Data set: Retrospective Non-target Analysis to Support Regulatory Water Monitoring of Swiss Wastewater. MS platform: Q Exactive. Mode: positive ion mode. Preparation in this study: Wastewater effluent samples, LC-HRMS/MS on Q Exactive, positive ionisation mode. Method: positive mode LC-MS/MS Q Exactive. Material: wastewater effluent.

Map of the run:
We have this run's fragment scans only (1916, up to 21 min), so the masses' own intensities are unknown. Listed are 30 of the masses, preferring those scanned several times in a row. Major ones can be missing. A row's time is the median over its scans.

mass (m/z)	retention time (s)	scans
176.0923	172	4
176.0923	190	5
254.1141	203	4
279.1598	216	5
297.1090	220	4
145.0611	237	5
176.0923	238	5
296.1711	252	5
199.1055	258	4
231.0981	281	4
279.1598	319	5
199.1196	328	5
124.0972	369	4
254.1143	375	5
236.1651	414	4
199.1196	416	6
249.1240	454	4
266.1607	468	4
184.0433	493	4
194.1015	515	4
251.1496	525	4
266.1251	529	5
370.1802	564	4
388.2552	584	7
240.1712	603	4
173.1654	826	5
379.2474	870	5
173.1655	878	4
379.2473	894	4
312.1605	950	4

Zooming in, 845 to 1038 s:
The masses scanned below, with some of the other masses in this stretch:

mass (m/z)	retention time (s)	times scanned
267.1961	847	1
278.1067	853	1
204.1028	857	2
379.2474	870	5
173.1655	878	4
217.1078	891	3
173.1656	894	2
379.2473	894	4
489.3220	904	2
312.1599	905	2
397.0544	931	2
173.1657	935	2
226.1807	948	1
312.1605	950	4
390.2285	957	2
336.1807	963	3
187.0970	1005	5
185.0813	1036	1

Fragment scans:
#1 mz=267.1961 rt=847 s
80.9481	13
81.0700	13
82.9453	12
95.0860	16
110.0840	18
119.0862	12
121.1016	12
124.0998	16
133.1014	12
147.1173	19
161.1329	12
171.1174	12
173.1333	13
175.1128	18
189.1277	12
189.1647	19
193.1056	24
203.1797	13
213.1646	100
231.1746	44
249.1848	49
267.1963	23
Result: Composition C16H27O3+; not identified further. Estimated probability 1.00.
Peaks: 267.1963 C16H27O3+ precursor; 249.1848 C16H25O2+ loss of H2O; 231.1746 C16H23O+ loss of 2 H2O; 213.1646 C16H21+ loss of 3 H2O; 203.1797 C15H23+ loss of CH2O2 + H2O; 189.1647 C14H21+ loss of C2H6O3; 189.1277 C13H17O+; 173.1333 C13H17+; 171.1174 C13H15+; 161.1329 C12H17+; 147.1173 C11H15+; 133.1014 C10H13+; 121.1016 C9H13+; 119.0862 C9H11+; 95.0860 C7H11+; 81.0700 C6H9+

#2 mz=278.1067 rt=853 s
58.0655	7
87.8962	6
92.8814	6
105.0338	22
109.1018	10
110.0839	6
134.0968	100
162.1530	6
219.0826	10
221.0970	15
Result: Fragments with one fitting formula: 134.0968 C9H12N+, 109.1018 C8H13+, 58.0655 C3H8N+. Tentative formulas, best first: C14H17ClN3O+, score 0.35; C11H20NO5S+, score 0.15.

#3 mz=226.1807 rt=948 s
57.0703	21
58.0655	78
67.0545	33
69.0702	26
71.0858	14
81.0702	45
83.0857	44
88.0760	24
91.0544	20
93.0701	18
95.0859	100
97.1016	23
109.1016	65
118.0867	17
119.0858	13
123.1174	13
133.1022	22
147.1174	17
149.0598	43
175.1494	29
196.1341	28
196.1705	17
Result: Composition C13H24NO2+; not identified further. Estimated probability 0.99.
Peaks: 196.1705 C12H22NO+ loss of CH2O; 196.1341 C11H18NO2+ loss of C2H6; 147.1174 C11H15+; 133.1022 C10H13+; 123.1174 C9H15+; 119.0858 C9H11+; 118.0867 C5H12NO2+; 109.1016 C8H13+; 97.1016 C7H13+; 95.0859 C7H11+; 93.0701 C7H9+; 91.0544 C7H7+; 88.0760 C4H10NO+; 83.0857 C6H11+; 81.0702 C6H9+; 71.0858 C5H11+; 69.0702 C5H9+; 67.0545 C5H7+; 58.0655 C3H8N+; 57.0703 C4H9+

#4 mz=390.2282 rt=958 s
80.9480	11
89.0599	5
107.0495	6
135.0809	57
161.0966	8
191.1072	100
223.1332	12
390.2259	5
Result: C22H32NO5+; most likely C22H28O5 as [M+NH4]+. No structure assigned. Estimated probability 0.99. Likely class: Benzene and substituted derivatives.
Peaks: 390.2259 C22H32NO5+ precursor; 223.1332 C13H19O3+; 191.1072 C12H15O2+; 161.0966 C11H13O+; 135.0809 C9H11O+; 107.0495 C7H7O+
Ranked candidates for C22H28O5 [M+NH4]+: COCC(O)COc1ccc(C(C)(C)c2ccc(OCC3CO3)cc2)cc1 (0.46); COC(CO)COc1ccc(C(C)(C)c2ccc(OCC3CO3)cc2)cc1 (0.10); not listed (0.44)

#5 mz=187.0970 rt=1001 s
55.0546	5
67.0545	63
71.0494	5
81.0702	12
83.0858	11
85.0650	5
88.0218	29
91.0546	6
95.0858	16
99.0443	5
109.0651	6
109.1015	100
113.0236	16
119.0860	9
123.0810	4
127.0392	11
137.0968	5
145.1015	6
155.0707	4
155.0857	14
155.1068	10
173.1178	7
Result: Composition C9H15O4+; not identified further. Estimated probability 1.00.
Peaks: 155.0707 C8H11O3+ loss of CH4O; 127.0392 C6H7O3+ loss of C3H8O; 123.0810 C8H11O+ loss of CH2O2 + H2O; 113.0236 C5H5O3+ loss of C4H10O; 109.1015 C8H13+ loss of CH2O4; 109.0651 C7H9O+ loss of C2H6O3; 99.0443 C5H7O2+ loss of C4H8O2; 95.0858 C7H11+ loss of C2H4O4; 91.0546 C7H7+; 85.0650 C5H9O+; 83.0858 C6H11+; 81.0702 C6H9+; 71.0494 C4H7O+; 67.0545 C5H7+; 55.0546 C4H7+

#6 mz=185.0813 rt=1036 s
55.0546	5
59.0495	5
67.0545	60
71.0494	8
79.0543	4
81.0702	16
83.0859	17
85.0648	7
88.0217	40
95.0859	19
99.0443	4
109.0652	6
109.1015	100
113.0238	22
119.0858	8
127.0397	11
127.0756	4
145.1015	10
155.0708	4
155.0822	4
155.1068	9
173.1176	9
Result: Composition C9H13O4+; not identified further. Estimated probability 0.95.
Peaks: 155.0708 C8H11O3+ loss of CH2O; 127.0756 C7H11O2+ loss of C2H2O2; 127.0397 C6H7O3+ loss of C3H6O; 113.0238 C5H5O3+ loss of C4H8O; 109.0652 C7H9O+ loss of C2H4O3; 99.0443 C5H7O2+ loss of C4H6O2; 95.0859 C7H11+ loss of C2H2O4; 85.0648 C5H9O+; 83.0859 C6H11+; 81.0702 C6H9+; 79.0543 C6H7+; 71.0494 C4H7O+; 67.0545 C5H7+; 59.0495 C3H7O+; 55.0546 C4H7+

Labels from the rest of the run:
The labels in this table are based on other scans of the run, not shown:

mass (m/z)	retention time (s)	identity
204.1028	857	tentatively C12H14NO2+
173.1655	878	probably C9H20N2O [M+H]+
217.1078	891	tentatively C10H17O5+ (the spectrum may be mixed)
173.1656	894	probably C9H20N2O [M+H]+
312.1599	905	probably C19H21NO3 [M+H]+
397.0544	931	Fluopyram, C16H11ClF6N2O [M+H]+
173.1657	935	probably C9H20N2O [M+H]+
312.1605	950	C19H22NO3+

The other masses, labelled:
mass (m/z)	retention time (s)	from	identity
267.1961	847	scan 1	C16H27O3+
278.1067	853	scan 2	no label
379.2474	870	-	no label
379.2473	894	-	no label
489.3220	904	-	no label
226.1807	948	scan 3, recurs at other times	C13H24NO2+ (perhaps background, or a peak's tail)
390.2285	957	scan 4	probably C22H28O5 [M+NH4]+
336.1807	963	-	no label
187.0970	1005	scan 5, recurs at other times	C9H15O4+ (perhaps background, or a peak's tail)
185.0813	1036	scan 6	C9H13O4+